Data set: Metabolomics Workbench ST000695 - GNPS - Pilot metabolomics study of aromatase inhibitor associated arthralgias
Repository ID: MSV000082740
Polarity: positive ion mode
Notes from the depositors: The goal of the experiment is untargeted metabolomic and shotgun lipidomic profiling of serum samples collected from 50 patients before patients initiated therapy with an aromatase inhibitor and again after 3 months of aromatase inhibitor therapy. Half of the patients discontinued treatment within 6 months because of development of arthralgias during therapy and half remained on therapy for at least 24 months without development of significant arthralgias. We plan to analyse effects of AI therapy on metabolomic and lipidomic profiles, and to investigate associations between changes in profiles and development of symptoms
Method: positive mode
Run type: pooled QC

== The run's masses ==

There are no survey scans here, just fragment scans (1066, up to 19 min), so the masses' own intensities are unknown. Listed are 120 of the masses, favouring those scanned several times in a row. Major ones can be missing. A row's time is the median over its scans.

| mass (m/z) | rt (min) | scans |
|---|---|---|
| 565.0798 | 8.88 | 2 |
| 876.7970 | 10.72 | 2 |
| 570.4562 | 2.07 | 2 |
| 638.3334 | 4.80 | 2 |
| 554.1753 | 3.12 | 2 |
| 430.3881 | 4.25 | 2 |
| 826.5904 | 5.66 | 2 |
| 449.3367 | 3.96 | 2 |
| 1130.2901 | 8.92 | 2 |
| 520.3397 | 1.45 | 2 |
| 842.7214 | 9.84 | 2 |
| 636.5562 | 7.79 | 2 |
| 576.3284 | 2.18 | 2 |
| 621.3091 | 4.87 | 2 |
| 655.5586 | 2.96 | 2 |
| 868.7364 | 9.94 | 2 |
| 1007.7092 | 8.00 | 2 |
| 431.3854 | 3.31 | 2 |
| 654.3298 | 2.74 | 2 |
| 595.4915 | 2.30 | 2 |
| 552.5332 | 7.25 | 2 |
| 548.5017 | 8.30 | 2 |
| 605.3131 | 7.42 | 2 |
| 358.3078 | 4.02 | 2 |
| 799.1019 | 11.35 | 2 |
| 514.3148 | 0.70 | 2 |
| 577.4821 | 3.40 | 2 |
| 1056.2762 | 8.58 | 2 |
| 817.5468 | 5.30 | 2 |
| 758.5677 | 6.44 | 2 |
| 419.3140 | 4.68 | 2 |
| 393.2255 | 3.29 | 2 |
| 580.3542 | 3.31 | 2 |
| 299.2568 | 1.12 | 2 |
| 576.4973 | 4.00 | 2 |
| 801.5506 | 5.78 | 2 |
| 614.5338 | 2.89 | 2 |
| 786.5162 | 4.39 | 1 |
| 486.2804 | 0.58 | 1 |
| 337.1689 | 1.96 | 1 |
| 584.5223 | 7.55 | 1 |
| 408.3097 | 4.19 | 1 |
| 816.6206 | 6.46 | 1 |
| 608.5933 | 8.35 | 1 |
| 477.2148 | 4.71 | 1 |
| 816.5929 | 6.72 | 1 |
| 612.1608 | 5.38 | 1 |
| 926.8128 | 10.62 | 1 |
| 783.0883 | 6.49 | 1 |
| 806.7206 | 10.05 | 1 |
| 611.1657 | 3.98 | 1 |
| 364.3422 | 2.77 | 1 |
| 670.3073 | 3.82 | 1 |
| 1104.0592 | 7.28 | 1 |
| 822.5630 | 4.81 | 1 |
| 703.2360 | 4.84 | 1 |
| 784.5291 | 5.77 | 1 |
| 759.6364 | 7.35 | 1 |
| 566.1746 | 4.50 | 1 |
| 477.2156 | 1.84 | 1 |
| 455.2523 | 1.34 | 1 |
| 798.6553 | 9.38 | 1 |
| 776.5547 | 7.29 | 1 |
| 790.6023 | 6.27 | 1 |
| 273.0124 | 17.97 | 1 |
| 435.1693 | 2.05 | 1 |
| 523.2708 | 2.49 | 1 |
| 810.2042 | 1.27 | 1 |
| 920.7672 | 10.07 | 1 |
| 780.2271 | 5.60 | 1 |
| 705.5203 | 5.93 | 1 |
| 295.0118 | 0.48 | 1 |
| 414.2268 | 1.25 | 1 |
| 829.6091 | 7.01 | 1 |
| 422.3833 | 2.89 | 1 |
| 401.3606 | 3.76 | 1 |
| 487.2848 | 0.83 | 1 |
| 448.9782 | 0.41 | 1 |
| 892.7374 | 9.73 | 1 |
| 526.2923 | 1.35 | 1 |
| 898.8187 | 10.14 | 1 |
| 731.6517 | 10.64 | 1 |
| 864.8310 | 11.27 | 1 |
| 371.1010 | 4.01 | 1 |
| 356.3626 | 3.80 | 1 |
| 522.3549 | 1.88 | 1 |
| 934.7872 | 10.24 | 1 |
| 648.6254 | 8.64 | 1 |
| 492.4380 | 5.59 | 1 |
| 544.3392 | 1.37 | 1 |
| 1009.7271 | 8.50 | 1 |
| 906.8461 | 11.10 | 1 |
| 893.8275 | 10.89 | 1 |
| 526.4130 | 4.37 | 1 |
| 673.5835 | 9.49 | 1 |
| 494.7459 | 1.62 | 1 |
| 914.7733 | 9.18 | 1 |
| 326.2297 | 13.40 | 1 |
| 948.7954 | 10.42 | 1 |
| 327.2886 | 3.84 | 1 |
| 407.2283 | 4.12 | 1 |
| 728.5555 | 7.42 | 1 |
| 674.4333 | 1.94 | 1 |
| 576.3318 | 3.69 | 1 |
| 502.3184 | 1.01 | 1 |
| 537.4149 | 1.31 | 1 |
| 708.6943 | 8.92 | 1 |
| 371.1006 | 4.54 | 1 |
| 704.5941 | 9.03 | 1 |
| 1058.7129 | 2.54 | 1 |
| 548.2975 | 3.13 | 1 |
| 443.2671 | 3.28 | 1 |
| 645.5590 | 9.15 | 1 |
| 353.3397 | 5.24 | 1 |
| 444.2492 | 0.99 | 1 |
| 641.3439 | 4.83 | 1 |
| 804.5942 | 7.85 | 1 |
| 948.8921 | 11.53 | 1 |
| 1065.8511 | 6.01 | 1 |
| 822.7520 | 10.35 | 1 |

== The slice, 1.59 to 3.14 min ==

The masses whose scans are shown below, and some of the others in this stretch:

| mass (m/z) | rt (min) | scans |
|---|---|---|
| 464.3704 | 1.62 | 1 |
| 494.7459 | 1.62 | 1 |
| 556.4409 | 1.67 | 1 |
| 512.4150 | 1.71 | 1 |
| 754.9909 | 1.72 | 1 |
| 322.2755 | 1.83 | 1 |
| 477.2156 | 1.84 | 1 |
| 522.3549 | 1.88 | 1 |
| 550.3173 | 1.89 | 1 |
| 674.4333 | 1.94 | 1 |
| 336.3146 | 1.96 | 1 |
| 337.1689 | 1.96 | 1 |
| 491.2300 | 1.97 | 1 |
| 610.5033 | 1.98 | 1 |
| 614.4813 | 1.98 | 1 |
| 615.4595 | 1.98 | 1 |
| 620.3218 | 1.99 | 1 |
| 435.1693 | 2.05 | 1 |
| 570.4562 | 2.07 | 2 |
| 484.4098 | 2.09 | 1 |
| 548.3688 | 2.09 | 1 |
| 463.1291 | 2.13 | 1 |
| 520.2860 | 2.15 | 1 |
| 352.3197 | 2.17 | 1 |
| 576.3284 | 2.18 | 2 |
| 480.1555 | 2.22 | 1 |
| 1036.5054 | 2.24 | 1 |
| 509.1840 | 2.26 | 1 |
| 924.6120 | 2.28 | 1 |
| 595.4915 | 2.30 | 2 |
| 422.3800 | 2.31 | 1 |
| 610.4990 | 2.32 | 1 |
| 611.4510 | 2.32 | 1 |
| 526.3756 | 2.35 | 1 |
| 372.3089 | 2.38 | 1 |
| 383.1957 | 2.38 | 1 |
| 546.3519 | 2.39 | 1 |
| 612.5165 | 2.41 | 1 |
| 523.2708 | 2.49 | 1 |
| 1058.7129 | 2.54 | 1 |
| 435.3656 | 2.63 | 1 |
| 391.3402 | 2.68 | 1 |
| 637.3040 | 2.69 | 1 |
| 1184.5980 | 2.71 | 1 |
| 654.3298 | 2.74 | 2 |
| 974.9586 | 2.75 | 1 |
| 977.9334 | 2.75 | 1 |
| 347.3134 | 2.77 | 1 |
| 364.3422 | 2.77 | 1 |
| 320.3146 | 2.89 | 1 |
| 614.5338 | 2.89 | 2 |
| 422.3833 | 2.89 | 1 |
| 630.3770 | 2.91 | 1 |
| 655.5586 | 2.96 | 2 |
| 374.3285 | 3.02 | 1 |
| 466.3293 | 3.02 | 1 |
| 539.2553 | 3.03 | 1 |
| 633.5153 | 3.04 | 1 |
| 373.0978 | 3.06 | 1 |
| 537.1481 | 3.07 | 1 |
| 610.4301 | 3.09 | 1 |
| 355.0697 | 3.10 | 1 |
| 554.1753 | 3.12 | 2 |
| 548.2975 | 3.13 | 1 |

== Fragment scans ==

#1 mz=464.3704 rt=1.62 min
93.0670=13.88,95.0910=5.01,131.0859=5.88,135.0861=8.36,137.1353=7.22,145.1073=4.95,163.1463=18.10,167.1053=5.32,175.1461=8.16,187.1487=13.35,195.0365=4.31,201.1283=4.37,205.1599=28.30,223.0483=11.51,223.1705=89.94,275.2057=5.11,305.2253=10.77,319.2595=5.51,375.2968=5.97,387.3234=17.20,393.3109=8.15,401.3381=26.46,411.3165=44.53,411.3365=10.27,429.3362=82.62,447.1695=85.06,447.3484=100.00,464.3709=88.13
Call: Likely formula C28H46O4 ([M+NH4]+, ion C28H50NO4+). Confidence 0.71.
Annotated peaks:
  464.3709: C28H50NO4+ (precursor)
  447.3484: C28H47O4+ loss of NH3
  429.3362: C28H45O3+ loss of H2O + NH3
  223.1705: C14H23O2+
  205.1599: C14H21O+
  201.1283: C14H17O+
  187.1487: C14H19+
  131.0859: C10H11+

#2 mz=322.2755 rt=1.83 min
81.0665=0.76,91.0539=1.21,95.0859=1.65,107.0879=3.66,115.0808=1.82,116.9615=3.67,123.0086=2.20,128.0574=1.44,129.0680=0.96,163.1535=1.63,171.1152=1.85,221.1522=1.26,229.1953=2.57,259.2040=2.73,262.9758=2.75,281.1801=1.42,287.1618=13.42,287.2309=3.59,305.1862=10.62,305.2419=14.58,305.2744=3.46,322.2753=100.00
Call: Small ions: 95.0859 C7H11+, 91.0539 C7H7+.

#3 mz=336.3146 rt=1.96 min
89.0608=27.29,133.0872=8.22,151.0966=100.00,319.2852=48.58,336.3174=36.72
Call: Small ions: 133.0872 C6H13O3+, 89.0608 C4H9O2+. Commonly read as 89.0608 (polyethylene glycol unit), though other structures fit.

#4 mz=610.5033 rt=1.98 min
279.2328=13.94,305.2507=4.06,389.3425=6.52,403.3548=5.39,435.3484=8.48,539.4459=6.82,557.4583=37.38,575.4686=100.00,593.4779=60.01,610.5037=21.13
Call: Likely formula C36H64O6 ([M+NH4]+, ion C36H68NO6+). Confidence 0.98.
Annotated peaks:
  610.5037: C36H68NO6+ (precursor)
  593.4779: C36H65O6+ loss of NH3
  575.4686: C36H63O5+ loss of H2O + NH3
  557.4583: C36H61O4+ loss of 2 H2O + NH3
  539.4459: C36H59O3+
  435.3484: C27H47O4+
  389.3425: C26H45O2+
  279.2328: C18H31O2+

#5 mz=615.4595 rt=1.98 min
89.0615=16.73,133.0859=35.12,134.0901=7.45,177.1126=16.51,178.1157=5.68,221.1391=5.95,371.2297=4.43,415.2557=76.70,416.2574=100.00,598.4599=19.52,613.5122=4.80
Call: Appears at about the same time as scan 4, and together they fit one molecule, C36H64O6, as [M+NH4]+ there and [M+Na]+ here. That would make the ion C36H64NaO6+.

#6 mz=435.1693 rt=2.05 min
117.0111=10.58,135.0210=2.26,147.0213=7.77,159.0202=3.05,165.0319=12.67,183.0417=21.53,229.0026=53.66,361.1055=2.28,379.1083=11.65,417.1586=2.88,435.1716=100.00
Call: Likely formula C19H32O7P2 ([M+H]+, ion C19H33O7P2+). Confidence 0.94. Likely class: Benzene and substituted derivatives.
Candidates for C19H32O7P2 [M+H]+, with the chance of each:
  CC(C)(C)c1ccc(OP2OCC(CO)(COP(O)O)CO2)c(C(C)(C)C)c1 (in silico): 0.20
  not listed: 0.80
Annotated peaks:
  435.1716: C19H33O7P2+ (precursor)
  417.1586: C19H31O6P2+ loss of H2O
  379.1083: C15H25O7P2+ loss of C4H8
  229.0026: C5H11O6P2+
  165.0319: C5H10O4P+
  159.0202: C6H8O3P+
  147.0213: C5H8O3P+
  135.0210: C4H8O3P+

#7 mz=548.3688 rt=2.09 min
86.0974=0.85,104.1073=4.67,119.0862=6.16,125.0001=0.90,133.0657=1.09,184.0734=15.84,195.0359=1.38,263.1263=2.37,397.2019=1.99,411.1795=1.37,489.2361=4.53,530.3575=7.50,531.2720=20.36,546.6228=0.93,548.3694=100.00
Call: lysophosphatidylcholine; LPC 20:2; C28H54NO7P; [M+H]+.
Annotated peaks:
  548.3694: C28H55NO7P+ (precursor)
  184.0734: C5H15NO4P+
  133.0657: C9H9O+
  125.0001: C2H6O4P+
  119.0862: C9H11+
  104.1073: C5H14NO+
  86.0974: C5H12N+

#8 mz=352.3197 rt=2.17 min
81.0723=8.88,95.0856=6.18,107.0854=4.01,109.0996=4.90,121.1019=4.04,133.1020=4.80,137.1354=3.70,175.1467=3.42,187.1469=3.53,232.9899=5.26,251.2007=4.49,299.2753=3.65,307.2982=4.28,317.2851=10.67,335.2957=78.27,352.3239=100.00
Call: Ion formula C22H42NO2+; adduct and structure open. Confidence 0.99.
Annotated peaks:
  352.3239: C22H42NO2+ (precursor)
  335.2957: C22H39O2+ loss of NH3
  317.2851: C22H37O+ loss of H2O + NH3
  307.2982: C21H39O+ loss of CH3NO
  299.2753: C22H35+ loss of 2 H2O + NH3
  251.2007: C16H27O2+
  133.1020: C10H13+
  121.1019: C9H13+
  107.0854: C8H11+
  95.0856: C7H11+

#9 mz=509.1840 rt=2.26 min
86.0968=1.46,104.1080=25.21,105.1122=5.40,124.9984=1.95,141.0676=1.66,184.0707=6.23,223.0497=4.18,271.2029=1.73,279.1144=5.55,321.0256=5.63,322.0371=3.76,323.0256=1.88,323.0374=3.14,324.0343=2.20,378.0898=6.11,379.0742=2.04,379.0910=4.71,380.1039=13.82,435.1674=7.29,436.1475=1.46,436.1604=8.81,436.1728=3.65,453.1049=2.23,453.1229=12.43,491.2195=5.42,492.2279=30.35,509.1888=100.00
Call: Precursor loses C4H8 to 453.1229. Small ions: 104.1080 C5H14NO+. Commonly read as 104.1080 (choline), though other structures fit.

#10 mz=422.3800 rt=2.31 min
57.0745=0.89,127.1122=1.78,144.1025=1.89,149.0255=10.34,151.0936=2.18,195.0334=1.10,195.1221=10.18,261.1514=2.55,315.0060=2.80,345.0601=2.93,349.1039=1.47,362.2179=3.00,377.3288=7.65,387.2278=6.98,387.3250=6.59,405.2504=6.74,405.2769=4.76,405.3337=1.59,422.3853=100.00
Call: Best ion formula, uncertain: C23H52NO5+. This scan alone may not settle the call.

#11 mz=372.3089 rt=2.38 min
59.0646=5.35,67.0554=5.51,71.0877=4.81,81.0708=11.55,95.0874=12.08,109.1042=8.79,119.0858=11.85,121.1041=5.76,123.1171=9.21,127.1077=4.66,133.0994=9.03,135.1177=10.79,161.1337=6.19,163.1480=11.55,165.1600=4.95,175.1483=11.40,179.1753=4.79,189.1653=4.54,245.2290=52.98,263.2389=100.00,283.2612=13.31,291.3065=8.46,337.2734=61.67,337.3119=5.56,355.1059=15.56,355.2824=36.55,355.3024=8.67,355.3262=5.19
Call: [M+NH4]+ of MG 18:2, C21H38O4. Confidence 0.94.
Annotated peaks:
  337.2734: C21H37O3+ loss of H2O + NH3
  263.2389: C18H31O+
  189.1653: C14H21+
  175.1483: C13H19+
  163.1480: C12H19+
  161.1337: C12H17+
  135.1177: C10H15+
  123.1171: C9H15+
  119.0858: C9H11+
  81.0708: C6H9+
  67.0554: C5H7+

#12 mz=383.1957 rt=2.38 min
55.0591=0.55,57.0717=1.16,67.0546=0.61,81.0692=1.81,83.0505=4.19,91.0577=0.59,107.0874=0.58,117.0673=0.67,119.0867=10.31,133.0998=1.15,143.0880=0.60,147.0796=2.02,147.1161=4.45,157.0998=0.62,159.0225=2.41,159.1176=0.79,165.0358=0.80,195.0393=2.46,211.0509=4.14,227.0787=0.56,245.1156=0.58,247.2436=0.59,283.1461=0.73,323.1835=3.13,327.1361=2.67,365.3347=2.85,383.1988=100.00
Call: Precursor loses C4H8 to 327.1361. Small ions: 159.1176 C12H15+, 119.0867 C9H11+, 67.0546 C5H7+.

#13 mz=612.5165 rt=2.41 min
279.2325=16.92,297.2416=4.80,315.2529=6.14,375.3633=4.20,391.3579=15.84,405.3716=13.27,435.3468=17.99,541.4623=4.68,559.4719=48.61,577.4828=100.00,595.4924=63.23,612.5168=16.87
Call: Likely formula C36H66O6 ([M+NH4]+, ion C36H70NO6+). Confidence 0.86.
Annotated peaks:
  612.5168: C36H70NO6+ (precursor)
  595.4924: C36H67O6+ loss of NH3
  577.4828: C36H65O5+ loss of H2O + NH3
  559.4719: C36H63O4+ loss of 2 H2O + NH3
  541.4623: C36H61O3+
  405.3716: C27H49O2+
  391.3579: C26H47O2+
  375.3633: C26H47O+
  315.2529: C18H35O4+
  297.2416: C18H33O3+
  279.2325: C18H31O2+

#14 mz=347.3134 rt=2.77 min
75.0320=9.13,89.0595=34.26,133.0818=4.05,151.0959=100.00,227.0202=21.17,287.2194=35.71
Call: Likely formula C20H42O4 ([M+H]+, ion C20H43O4+). Confidence 0.93. Likely class: Organooxygen compounds.
Candidates for C20H42O4 [M+H]+, with the chance of each:
  2-[2-(2-tetradecoxyethoxy)ethoxy]ethanol, CCCCCCCCCCCCCCOCCOCCOCCO: 0.45
  2-[2-(2-tetradecan-2-yloxyethoxy)ethoxy]ethanol, CCCCCCCCCCCCC(C)OCCOCCOCCO: 0.07
  not listed: 0.48
Annotated peaks:
  151.0959: C6H15O4+

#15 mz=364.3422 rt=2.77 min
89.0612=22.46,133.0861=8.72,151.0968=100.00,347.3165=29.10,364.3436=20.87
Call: Appears at about the same time as scan 14, and the two masses fit one molecule, C20H42O4, as [M+H]+ there and [M+NH4]+ here. Likely 2-[2-(2-tetradecoxyethoxy)ethoxy]ethanol, CCCCCCCCCCCCCCOCCOCCOCCO or a close isomer (C20H42O4, [M+NH4]+). Confidence 0.72.
Annotated peaks:
  364.3436: C20H46NO4+ (precursor)
  347.3165: C20H43O4+ loss of NH3
  151.0968: C6H15O4+

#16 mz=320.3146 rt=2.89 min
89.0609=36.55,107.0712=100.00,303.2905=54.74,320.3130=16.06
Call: [M+NH4]+ of C18H38O3; a weak lead is 2-(2-tetradecoxyethoxy)ethanol, CCCCCCCCCCCCCCOCCOCCO or something close to it. Confidence 0.62.
Annotated peaks:
  320.3130: C18H42NO3+ (precursor)
  303.2905: C18H39O3+ loss of NH3
  107.0712: C4H11O3+

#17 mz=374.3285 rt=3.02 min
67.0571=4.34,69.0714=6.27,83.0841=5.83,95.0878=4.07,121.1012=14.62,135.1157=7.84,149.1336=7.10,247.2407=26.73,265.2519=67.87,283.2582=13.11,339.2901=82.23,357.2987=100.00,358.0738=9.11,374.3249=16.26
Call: [M+NH4]+ of MG 18:1, C21H40O4. Confidence 0.90.
Annotated peaks:
  374.3249: C21H44NO4+ (precursor)
  357.2987: C21H41O4+ loss of NH3
  339.2901: C21H39O3+ loss of H2O + NH3
  265.2519: C18H33O+
  149.1336: C11H17+
  121.1012: C9H13+

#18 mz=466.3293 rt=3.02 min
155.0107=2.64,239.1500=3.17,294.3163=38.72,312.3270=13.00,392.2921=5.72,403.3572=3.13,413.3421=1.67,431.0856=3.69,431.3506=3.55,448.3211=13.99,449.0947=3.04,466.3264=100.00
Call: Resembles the [M+H]+ spectrum of LPE O-16:1 (m/z 438.2979); the precursor differs by +C2H4. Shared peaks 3, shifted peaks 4. Ion C23H49NO6P+, neutral C23H48NO6P. Probably C2H4 more (chain two carbons longer, or two methyls); the site is not known. Treat the relationship as a lead only.
Annotated peaks:
  466.3264: C23H49NO6P+ (precursor)
  448.3211: C23H47NO5P+ loss of H2O
  392.2921: C20H43NO4P+ loss of C3H6O2
  312.3270: C20H42NO+
  294.3163: C20H40N+
  155.0107: C3H8O5P+

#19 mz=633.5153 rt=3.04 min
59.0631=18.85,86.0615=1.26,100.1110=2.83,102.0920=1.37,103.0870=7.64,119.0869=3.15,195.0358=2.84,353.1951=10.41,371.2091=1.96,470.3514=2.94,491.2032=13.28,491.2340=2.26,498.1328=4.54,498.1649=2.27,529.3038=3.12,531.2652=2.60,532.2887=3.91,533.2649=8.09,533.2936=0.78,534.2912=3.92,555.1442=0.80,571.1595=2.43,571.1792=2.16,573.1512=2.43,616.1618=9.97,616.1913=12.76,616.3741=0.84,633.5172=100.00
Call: Small ions: 119.0869 C9H11+, 103.0870 C4H11N2O+, 102.0920 C5H12NO+.

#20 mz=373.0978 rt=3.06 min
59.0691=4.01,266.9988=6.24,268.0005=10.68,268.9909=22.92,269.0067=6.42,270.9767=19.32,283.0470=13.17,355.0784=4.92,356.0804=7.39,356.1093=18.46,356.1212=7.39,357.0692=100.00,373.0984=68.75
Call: Formula candidates: C13H17N4O9+ 0.12.

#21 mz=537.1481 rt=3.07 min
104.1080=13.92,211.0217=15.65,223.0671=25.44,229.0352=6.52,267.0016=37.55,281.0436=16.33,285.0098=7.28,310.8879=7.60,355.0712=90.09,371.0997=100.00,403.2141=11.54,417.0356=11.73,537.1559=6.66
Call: Reads as siloxane background ion. Confidence 0.95.

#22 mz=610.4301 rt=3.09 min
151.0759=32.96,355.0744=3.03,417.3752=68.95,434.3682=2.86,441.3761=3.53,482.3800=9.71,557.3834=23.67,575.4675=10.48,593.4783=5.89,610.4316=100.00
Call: Likely formula C34H56O8 ([M+NH4]+, ion C34H60NO8+). Confidence 0.98. Likely class: Prenol lipids.
Candidates for C34H56O8 [M+NH4]+, with the chance of each:
  Cc1c(OC2OC(C(=O)O)C(O)C(O)C2O)cc2c(c1C)OC(C)(CCCC(C)CCCC(C)CCCC(C)C)CC2 (in silico): 0.19
  not listed: 0.81
Annotated peaks:
  610.4316: C34H60NO8+ (precursor)
  557.3834: C34H53O6+ loss of 2 H2O + NH3
  441.3761: C30H49O2+
  417.3752: C28H49O2+
  151.0759: C9H11O2+

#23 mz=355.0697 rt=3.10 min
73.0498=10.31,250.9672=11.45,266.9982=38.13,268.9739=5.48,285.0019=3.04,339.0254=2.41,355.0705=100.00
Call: Reads as siloxane background ion. Confidence 0.95.

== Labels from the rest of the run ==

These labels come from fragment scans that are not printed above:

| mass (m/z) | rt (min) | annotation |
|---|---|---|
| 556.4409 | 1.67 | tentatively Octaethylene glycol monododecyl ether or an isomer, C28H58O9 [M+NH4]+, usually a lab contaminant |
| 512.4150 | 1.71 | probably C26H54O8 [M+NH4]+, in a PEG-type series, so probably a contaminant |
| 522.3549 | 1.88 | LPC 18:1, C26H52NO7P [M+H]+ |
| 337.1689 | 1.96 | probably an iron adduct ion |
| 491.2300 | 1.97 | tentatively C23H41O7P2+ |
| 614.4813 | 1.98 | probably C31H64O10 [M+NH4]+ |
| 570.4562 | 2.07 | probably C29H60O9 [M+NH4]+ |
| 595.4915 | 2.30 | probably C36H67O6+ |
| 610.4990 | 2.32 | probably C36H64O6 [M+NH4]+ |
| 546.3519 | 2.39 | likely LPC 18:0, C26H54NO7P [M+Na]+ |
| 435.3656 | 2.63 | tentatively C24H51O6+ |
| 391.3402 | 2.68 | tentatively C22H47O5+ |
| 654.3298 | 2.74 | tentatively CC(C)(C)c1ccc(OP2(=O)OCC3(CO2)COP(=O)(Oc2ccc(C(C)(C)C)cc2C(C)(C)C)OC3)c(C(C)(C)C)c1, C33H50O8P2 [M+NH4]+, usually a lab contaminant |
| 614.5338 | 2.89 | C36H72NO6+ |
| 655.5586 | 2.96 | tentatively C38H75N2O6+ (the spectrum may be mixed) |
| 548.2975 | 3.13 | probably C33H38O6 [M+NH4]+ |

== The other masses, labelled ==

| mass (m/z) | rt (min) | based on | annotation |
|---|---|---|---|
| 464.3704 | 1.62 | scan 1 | probably C28H46O4 [M+NH4]+ |
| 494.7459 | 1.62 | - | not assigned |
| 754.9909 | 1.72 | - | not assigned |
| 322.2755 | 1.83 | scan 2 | not assigned |
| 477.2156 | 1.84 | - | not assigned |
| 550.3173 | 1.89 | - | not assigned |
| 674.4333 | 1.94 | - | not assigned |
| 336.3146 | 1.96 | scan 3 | not assigned |
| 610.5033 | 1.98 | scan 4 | probably C36H64O6 [M+NH4]+ |
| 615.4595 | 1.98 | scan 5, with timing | probably [M+Na]+ of the molecule that gives 610.5033 (C36H64O6) |
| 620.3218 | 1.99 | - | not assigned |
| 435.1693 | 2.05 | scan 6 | probably C19H32O7P2 [M+H]+ |
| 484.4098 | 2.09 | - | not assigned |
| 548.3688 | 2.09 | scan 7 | LPC 20:2, C28H54NO7P [M+H]+ |
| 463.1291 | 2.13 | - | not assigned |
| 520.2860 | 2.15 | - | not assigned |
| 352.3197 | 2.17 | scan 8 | C22H42NO2+ |
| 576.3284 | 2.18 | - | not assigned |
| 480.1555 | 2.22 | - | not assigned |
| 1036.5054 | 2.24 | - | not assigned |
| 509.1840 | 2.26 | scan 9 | not assigned |
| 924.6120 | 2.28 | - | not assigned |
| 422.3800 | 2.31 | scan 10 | tentatively C23H52NO5+ |
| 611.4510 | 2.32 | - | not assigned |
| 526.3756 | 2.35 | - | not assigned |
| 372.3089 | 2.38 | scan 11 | MG 18:2, C21H38O4 [M+NH4]+ |
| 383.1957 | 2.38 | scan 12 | not assigned |
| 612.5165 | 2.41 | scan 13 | probably C36H66O6 [M+NH4]+ |
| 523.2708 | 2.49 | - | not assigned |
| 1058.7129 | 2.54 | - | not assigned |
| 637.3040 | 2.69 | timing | probably [M+H]+ of the molecule that gives 654.3298 (C33H50O8P2), usually a lab contaminant |
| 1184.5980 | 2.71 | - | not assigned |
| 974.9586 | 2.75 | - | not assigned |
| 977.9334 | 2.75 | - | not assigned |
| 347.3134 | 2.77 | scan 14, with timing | probably [M+H]+ of the molecule that gives 364.3422 (likely 2-[2-(2-tetradecoxyethoxy)ethoxy]ethanol or an isomer), usually a lab contaminant |
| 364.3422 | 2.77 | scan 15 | likely 2-[2-(2-tetradecoxyethoxy)ethoxy]ethanol or an isomer, C20H42O4 [M+NH4]+, usually a lab contaminant |
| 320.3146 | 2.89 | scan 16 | tentatively 2-(2-tetradecoxyethoxy)ethanol or an isomer, C18H38O3 [M+NH4]+, usually a lab contaminant |
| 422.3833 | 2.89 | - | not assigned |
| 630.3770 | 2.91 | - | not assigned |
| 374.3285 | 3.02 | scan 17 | MG 18:1, C21H40O4 [M+NH4]+ |
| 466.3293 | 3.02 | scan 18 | probably C23H48NO6P [M+H]+ |
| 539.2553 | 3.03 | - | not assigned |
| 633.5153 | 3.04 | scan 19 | not assigned |
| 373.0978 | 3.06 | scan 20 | not assigned |
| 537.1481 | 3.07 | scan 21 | probably a siloxane background ion |
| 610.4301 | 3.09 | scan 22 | probably C34H56O8 [M+NH4]+ |
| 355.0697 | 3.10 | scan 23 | probably a siloxane background ion |
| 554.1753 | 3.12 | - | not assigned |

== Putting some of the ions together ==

- At 1.98 min, 2 masses probably come from one molecule, C36H64O6: 610.5033 [M+NH4]+ and 615.4595 [M+Na]+.
- At 2.74 min, 2 masses probably come from one molecule, tentatively CC(C)(C)c1ccc(OP2(=O)OCC3(CO2)COP(=O)(Oc2ccc(C(C)(C)C)cc2C(C)(C)C)OC3)c(C(C)(C)C)c1 (C33H50O8P2), usually a lab contaminant: 654.3298 [M+NH4]+ and 637.3040 [M+H]+.
- At 2.77 min, 2 masses probably come from one molecule, likely 2-[2-(2-tetradecoxyethoxy)ethoxy]ethanol or an isomer (C20H42O4), usually a lab contaminant: 364.3422 [M+NH4]+ and 347.3134 [M+H]+.